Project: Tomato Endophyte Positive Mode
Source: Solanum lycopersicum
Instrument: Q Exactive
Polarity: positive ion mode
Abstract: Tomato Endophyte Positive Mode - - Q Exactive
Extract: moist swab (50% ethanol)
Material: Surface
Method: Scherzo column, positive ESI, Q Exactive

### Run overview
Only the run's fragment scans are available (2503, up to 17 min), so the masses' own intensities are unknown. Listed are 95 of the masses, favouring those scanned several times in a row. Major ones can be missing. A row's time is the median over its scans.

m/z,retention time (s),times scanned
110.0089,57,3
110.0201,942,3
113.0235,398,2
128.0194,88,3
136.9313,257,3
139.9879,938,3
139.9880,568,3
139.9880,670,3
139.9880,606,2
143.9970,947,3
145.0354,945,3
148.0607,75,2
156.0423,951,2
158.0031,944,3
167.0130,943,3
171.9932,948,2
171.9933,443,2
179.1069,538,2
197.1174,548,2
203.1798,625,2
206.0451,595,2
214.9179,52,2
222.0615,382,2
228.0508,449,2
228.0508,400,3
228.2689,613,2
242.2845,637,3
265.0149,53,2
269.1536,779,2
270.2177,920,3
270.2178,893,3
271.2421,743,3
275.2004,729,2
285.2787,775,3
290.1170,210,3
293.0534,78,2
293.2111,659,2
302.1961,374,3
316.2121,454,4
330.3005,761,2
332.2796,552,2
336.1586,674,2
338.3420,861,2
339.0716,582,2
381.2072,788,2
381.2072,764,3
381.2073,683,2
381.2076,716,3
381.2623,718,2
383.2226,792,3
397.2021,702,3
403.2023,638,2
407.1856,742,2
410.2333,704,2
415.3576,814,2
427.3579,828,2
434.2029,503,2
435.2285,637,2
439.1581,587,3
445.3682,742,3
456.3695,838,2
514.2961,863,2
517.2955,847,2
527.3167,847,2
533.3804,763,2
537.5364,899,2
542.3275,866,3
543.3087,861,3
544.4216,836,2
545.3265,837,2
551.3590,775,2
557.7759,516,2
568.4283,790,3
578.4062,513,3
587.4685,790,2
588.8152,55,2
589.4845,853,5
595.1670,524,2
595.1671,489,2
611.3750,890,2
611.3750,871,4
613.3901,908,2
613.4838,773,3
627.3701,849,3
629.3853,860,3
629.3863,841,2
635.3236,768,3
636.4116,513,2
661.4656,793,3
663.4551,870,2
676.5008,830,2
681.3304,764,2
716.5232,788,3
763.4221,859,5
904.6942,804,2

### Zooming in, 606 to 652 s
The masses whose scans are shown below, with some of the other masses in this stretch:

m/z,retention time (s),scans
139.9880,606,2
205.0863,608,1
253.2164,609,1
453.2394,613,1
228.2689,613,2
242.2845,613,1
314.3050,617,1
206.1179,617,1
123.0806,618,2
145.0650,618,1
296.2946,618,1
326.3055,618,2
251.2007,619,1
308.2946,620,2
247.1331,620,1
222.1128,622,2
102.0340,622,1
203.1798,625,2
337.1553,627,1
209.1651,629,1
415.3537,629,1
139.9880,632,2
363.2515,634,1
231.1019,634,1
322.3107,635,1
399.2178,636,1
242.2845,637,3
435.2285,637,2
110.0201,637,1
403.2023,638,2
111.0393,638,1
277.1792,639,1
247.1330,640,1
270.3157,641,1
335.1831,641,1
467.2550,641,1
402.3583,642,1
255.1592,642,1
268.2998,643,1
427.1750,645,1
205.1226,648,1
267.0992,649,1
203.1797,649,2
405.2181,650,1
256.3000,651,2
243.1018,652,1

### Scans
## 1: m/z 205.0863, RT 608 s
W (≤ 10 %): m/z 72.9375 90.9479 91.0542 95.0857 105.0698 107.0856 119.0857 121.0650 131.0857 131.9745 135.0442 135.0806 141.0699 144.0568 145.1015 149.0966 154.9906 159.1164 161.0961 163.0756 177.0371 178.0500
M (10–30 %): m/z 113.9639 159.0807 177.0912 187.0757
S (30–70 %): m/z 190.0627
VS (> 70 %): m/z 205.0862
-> The ion is C12H13O3+. Estimated probability 1.00.
Annotated peaks: 205.0862 = precursor | 190.0627 = C11H10O3+• | 187.0757 = C12H11O2+ | 177.0912 = C11H13O2+ | 161.0961 = C11H13O+ | 159.0807 = C11H11O+ | 135.0806 = C9H11O+ | 131.0857 = C10H11+ | 121.0650 = C8H9O+

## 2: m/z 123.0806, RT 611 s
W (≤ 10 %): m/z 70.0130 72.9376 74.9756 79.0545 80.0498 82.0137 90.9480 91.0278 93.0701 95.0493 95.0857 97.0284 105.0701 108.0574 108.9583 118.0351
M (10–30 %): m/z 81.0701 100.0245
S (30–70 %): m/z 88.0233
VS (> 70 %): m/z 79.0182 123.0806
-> C8H11O+; most likely C8H10O as [M+H]+. No structure assigned. Estimated probability 0.99.
Structure candidates for C8H10O [M+H]+, most likely first: 4-Ethylphenol, CCc1ccc(O)cc1, p=13% | 1-Phenylethanol, CC(O)c1ccccc1, p=5% | 2-Methylbenzyl alcohol, Cc1ccccc1CO, p=4% | 2,6-Xylenol, Cc1cccc(C)c1O, p=3% | other, p=75%
Annotated peaks: 123.0806 = precursor | 95.0857 = C7H11+ | 95.0493 = C6H7O+ | 81.0701 = C6H9+ | 79.0182 = C5H3O+

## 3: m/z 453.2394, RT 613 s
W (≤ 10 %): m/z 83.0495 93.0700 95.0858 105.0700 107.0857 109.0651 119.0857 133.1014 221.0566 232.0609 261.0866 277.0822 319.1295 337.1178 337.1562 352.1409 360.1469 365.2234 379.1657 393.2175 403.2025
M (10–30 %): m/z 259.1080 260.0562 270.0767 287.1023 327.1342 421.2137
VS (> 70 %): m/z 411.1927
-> Ranked ion formulas (unconfirmed): C26H33N2O5+ 0.27. Precursor loses CH4O to 421.2137, C3H6 to 411.1927. By mass alone: 133.1014 C10H13+, 119.0857 C9H11+, 109.0651 C7H9O+, 107.0857 C8H11+, 105.0700 C8H9+, 93.0700 C7H9+, 83.0495 C5H7O+.

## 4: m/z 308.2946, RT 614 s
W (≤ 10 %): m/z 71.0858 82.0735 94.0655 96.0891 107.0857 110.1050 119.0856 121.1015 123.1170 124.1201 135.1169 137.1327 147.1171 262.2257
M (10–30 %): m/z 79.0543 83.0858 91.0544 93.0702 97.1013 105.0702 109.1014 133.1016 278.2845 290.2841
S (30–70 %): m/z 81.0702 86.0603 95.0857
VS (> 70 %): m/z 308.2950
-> The ion is C20H38NO+. Estimated probability 0.96.
Annotated peaks: 308.2950 = precursor | 290.2841 = C20H36N+ | 278.2845 = C19H36N+ | 147.1171 = C11H15+ | 137.1327 = C10H17+ | 135.1169 = C10H15+ | 133.1016 = C10H13+ | 123.1170 = C9H15+ | 121.1015 = C9H13+ | 119.0856 = C9H11+ | 109.1014 = C8H13+ | 107.0857 = C8H11+ | 105.0702 = C8H9+ | 97.1013 = C7H13+ | 95.0857 = C7H11+ | 94.0655 = C6H8N+ | 93.0702 = C7H9+ | 91.0544 = C7H7+ | 86.0603 = C4H8NO+ | 83.0858 = C6H11+ | 81.0702 = C6H9+ | 79.0543 = C6H7+ | 71.0858 = C5H11+

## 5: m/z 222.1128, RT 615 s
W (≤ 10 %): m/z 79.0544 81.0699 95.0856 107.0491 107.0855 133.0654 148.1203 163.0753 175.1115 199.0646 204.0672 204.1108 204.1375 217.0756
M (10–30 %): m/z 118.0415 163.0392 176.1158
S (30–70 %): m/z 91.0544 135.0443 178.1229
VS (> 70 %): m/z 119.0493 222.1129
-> The ion is C12H16NO3+. Estimated probability 1.00.
Annotated peaks: 222.1129 = precursor | 178.1229 = C11H16NO+ | 163.0392 = C9H7O3+ | 135.0443 = C8H7O2+ | 119.0493 = C8H7O+ | 118.0415 = C8H6O+• | 107.0491 = C7H7O+ | 91.0544 = C7H7+

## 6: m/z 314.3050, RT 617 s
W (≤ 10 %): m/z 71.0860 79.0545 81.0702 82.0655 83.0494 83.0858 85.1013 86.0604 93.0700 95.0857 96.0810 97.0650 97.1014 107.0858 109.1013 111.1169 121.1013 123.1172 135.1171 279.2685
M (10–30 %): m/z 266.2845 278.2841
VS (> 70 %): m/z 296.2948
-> C19H40NO2+; most likely C19H39NO2 as [M+H]+. No structure assigned. Estimated probability 0.97.
Annotated peaks: 296.2948 = C19H38NO+ | 278.2841 = C19H36N+ | 266.2845 = C18H36N+ | 97.1014 = C7H13+ | 95.0857 = C7H11+ | 93.0700 = C7H9+ | 83.0858 = C6H11+ | 81.0702 = C6H9+ | 79.0545 = C6H7+

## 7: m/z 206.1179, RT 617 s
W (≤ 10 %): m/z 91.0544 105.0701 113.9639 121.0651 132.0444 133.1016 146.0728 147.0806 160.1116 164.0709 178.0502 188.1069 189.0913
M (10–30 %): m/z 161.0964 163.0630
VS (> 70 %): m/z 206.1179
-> C12H16NO2+; most likely C12H15NO2 as [M+H]+. No structure assigned. Estimated probability 0.84.
Annotated peaks: 206.1179 = precursor | 189.0913 = C12H13O2+ | 188.1069 = C12H14NO+ | 164.0709 = C9H10NO2+ | 163.0630 = C9H9NO2+• | 161.0964 = C11H13O+ | 133.1016 = C10H13+ | 132.0444 = C8H6NO+ | 105.0701 = C8H9+

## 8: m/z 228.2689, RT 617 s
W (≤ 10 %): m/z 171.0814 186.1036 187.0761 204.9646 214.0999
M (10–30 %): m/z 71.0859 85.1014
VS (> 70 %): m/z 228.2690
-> The ion is C15H34N+. Estimated probability 1.00.
Annotated peaks: 228.2690 = precursor | 85.1014 = C6H13+ | 71.0859 = C5H11+

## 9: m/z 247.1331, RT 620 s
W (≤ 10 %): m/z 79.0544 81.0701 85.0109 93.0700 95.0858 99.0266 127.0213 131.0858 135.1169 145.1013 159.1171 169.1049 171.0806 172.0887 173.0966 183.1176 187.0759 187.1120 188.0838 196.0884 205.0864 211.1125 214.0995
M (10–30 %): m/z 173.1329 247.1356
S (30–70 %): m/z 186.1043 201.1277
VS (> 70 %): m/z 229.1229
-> The ion is C15H19O3+. Estimated probability 1.00.
Annotated peaks: 247.1356 = precursor | 229.1229 = C15H17O2+ | 211.1125 = C15H15O+ | 201.1277 = C14H17O+ | 186.1043 = C13H14O+• | 183.1176 = C14H15+ | 173.1329 = C13H17+ | 171.0806 = C12H11O+

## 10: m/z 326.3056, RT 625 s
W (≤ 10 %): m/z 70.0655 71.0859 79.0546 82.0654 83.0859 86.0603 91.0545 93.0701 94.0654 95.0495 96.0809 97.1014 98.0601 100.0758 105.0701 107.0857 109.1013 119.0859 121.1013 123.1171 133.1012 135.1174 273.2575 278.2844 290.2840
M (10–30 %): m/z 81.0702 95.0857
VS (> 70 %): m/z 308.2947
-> Tentatively the lipid SPB 20:2;O2 (C20H39NO2, [M+H]+). Estimated probability 0.76.
Annotated peaks: 308.2947 = C20H38NO+ | 290.2840 = C20H36N+ | 278.2844 = C19H36N+ | 121.1013 = C9H13+ | 109.1013 = C8H13+ | 107.0857 = C8H11+ | 95.0857 = C7H11+ | 93.0701 = C7H9+ | 91.0545 = C7H7+ | 83.0859 = C6H11+ | 82.0654 = C5H8N+ | 81.0702 = C6H9+ | 79.0546 = C6H7+

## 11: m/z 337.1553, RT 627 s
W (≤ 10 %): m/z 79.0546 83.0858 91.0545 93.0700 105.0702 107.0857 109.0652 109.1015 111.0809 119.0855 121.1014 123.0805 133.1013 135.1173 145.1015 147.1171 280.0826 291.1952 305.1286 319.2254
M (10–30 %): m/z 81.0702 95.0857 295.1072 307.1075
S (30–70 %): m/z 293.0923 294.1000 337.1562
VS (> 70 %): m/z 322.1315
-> C20H21N2O3+; most likely C20H20N2O3 as [M+H]+. No structure assigned. Estimated probability 0.82.
Annotated peaks: 337.1562 = precursor | 322.1315 = C19H18N2O3+• | 307.1075 = C18H15N2O3+ | 305.1286 = C19H17N2O2+ | 295.1072 = C17H15N2O3+ | 294.1000 = C17H14N2O3+• | 293.0923 = C17H13N2O3+ | 123.0805 = C8H11O+ | 121.1014 = C9H13+ | 119.0855 = C9H11+ | 109.1015 = C8H13+ | 109.0652 = C7H9O+ | 107.0857 = C8H11+ | 105.0702 = C8H9+ | 95.0857 = C7H11+ | 93.0700 = C7H9+ | 81.0702 = C6H9+ | 79.0546 = C6H7+

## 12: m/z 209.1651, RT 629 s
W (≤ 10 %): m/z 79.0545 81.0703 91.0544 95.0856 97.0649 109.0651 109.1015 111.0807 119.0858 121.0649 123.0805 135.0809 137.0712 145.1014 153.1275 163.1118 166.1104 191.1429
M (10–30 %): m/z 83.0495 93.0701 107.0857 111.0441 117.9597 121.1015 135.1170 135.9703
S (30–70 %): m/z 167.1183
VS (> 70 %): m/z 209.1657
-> Ion formula probably C12H21N2O+. Another ion of the same compound would help confirm this. Estimated probability 0.73.
Annotated peaks: 209.1657 = precursor | 167.1183 = C9H15N2O+ | 166.1104 = C9H14N2O+• | 163.1118 = C11H15O+ | 153.1275 = C10H17O+ | 145.1014 = C11H13+ | 137.0712 = C7H9N2O+ | 135.1170 = C10H15+ | 135.0809 = C9H11O+ | 123.0805 = C8H11O+ | 121.1015 = C9H13+ | 121.0649 = C8H9O+ | 119.0858 = C9H11+ | 111.0807 = C7H11O+ | 109.1015 = C8H13+ | 109.0651 = C7H9O+ | 107.0857 = C8H11+ | 97.0649 = C6H9O+ | 95.0856 = C7H11+ | 93.0701 = C7H9+ | 91.0544 = C7H7+ | 83.0495 = C5H7O+ | 81.0703 = C6H9+ | 79.0545 = C6H7+

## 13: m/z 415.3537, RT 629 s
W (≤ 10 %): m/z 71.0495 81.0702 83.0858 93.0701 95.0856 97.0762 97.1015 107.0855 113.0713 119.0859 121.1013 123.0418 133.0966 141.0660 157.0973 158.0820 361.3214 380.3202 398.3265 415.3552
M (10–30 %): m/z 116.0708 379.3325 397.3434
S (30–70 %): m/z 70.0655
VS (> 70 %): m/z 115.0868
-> C23H47N2O4+; most likely C23H46N2O4 as [M+H]+. No structure assigned. Estimated probability 0.99.
Structure candidates for C23H46N2O4 [M+H]+, most likely first: 3-hydroxyoctadecanoyl ornithine, CCCCCCCCCCCCCCCC(O)CC(=O)NC(CCCN)C(=O)O, p=19% | other, p=81%
Annotated peaks: 415.3552 = precursor | 397.3434 = C23H45N2O3+ | 379.3325 = C23H43N2O2+ | 116.0708 = C5H10NO2+ | 115.0868 = C5H11N2O+ | 70.0655 = C4H8N+

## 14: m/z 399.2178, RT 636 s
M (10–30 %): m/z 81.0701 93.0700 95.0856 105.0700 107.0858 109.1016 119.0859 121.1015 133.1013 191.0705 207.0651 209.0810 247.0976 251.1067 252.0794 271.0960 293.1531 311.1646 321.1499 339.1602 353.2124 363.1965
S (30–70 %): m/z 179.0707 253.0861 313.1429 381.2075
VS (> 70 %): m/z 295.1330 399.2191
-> Ion formula probably C24H31O5+. Estimated probability 0.84.
Annotated peaks: 399.2191 = precursor | 381.2075 = C24H29O4+ | 363.1965 = C24H27O3+ | 353.2124 = C23H29O3+ | 339.1602 = C21H23O4+ | 321.1499 = C21H21O3+ | 313.1429 = C19H21O4+ | 311.1646 = C20H23O3+ | 295.1330 = C19H19O3+ | 293.1531 = C20H21O2+ | 271.0960 = C16H15O4+ | 253.0861 = C16H13O3+ | 252.0794 = C16H12O3+• | 251.1067 = C17H15O2+ | 247.0976 = C14H15O4+ | 209.0810 = C11H13O4+ | 207.0651 = C11H11O4+ | 191.0705 = C11H11O3+ | 179.0707 = C10H11O3+ | 133.1013 = C10H13+ | 121.1015 = C9H13+ | 119.0859 = C9H11+ | 109.1016 = C8H13+ | 107.0858 = C8H11+ | 105.0700 = C8H9+ | 95.0856 = C7H11+ | 93.0700 = C7H9+ | 81.0701 = C6H9+

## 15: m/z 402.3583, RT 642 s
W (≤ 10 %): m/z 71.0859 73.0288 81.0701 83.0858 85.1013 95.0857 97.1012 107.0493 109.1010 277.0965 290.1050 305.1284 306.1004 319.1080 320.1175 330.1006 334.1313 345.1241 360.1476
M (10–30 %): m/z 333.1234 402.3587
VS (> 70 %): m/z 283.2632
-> Ranked ion formulas (unconfirmed): C23H48NO4+ 0.44.

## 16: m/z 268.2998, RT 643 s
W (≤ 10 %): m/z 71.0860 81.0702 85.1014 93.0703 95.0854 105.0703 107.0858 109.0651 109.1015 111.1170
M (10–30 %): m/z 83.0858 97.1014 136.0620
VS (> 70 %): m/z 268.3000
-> The ion is C18H38N+. Estimated probability 1.00.
Annotated peaks: 268.3000 = precursor | 111.1170 = C8H15+ | 97.1014 = C7H13+ | 85.1014 = C6H13+ | 83.0858 = C6H11+ | 81.0702 = C6H9+ | 71.0860 = C5H11+

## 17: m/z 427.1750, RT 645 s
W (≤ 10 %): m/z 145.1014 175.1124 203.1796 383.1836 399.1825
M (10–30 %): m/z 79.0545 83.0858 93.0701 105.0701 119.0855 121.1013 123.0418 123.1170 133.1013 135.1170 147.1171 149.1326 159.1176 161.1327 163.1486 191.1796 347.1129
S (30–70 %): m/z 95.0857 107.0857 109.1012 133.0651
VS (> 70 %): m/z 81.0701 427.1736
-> Ion formula probably C24H27O7+. Estimated probability 0.66.
Annotated peaks: 427.1736 = precursor | 399.1825 = C23H27O6+ | 347.1129 = C18H19O7+ | 175.1124 = C12H15O+ | 163.1486 = C12H19+ | 161.1327 = C12H17+ | 159.1176 = C12H15+ | 149.1326 = C11H17+ | 147.1171 = C11H15+ | 145.1014 = C11H13+ | 135.1170 = C10H15+ | 133.1013 = C10H13+ | 133.0651 = C9H9O+ | 123.1170 = C9H15+ | 121.1013 = C9H13+ | 119.0855 = C9H11+ | 109.1012 = C8H13+ | 107.0857 = C8H11+ | 105.0701 = C8H9+ | 95.0857 = C7H11+ | 93.0701 = C7H9+ | 83.0858 = C6H11+ | 81.0701 = C6H9+ | 79.0545 = C6H7+

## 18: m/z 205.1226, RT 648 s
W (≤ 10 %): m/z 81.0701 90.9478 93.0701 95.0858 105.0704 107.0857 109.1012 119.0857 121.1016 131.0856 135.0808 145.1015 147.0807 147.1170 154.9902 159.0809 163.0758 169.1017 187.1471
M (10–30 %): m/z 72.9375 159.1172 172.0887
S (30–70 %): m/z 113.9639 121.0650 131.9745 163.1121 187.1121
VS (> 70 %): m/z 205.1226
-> The ion is C13H17O2+. Estimated probability 1.00.
Annotated peaks: 205.1226 = precursor | 187.1121 = C13H15O+ | 172.0887 = C12H12O+• | 169.1017 = C13H13+ | 163.1121 = C11H15O+ | 163.0758 = C10H11O2+ | 159.1172 = C12H15+ | 159.0809 = C11H11O+ | 147.1170 = C11H15+ | 147.0807 = C10H11O+ | 145.1015 = C11H13+ | 135.0808 = C9H11O+ | 131.0856 = C10H11+ | 121.1016 = C9H13+ | 121.0650 = C8H9O+ | 119.0857 = C9H11+ | 109.1012 = C8H13+ | 107.0857 = C8H11+ | 105.0704 = C8H9+ | 95.0858 = C7H11+ | 93.0701 = C7H9+ | 81.0701 = C6H9+

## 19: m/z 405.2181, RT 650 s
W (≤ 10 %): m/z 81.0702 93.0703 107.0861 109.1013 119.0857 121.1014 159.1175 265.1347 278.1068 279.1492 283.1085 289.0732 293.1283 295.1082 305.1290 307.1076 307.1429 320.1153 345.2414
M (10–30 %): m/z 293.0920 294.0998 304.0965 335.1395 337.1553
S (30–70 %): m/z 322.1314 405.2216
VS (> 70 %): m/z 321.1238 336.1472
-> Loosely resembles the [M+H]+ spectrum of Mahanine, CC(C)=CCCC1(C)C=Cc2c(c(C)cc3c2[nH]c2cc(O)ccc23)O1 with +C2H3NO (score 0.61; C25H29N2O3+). Ranked ion formulas (unconfirmed): C25H29N2O3+ 0.39. Precursor loses C5H8 to 337.1553.

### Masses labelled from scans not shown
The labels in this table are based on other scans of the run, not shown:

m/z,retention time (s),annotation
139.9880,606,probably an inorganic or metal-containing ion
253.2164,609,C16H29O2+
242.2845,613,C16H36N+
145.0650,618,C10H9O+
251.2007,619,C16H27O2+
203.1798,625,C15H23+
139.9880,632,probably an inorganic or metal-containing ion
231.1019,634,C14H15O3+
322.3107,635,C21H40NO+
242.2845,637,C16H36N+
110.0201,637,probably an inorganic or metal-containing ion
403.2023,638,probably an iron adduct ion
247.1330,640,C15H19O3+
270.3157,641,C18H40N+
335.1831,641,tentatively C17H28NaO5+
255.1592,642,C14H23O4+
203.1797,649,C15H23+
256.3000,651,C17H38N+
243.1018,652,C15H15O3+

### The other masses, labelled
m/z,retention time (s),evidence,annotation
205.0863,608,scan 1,C12H13O3+
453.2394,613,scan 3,not assigned
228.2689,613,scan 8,C15H34N+
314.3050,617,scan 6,probably C19H39NO2 [M+H]+
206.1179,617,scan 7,probably C12H15NO2 [M+H]+
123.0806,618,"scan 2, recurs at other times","probably C8H10O [M+H]+ (perhaps background, or a peak's tail)"
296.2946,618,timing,probably [M+H-H2O]+ of the molecule that gives 314.3050 (C19H39NO2)
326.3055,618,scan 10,"tentatively SPB 20:2;O2, C20H39NO2 [M+H]+"
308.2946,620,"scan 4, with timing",probably [M+H-H2O]+ of the molecule that gives 326.3055 (tentatively SPB 20:2;O2)
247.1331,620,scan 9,C15H19O3+
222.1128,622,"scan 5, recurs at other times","C12H16NO3+ (perhaps background, or a peak's tail)"
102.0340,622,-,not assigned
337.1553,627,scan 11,probably C20H20N2O3 [M+H]+
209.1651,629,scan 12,tentatively C12H21N2O+
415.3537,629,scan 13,probably C23H46N2O4 [M+H]+
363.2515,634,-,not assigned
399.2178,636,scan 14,tentatively C24H31O5+
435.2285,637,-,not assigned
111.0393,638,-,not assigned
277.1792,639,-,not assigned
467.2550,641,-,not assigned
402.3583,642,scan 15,not assigned
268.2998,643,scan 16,C18H38N+
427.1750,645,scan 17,tentatively C24H27O7+
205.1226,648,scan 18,C13H17O2+
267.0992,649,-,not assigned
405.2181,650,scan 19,not assigned

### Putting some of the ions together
- At 617 s, 2 masses probably come from one molecule, C19H39NO2: 314.3050 [M+H]+ and 296.2946 [M+H-H2O]+.
- At 618 s, 2 masses probably come from one molecule, tentatively SPB 20:2;O2 (C20H39NO2): 326.3055 [M+H]+ and 308.2946 [M+H-H2O]+.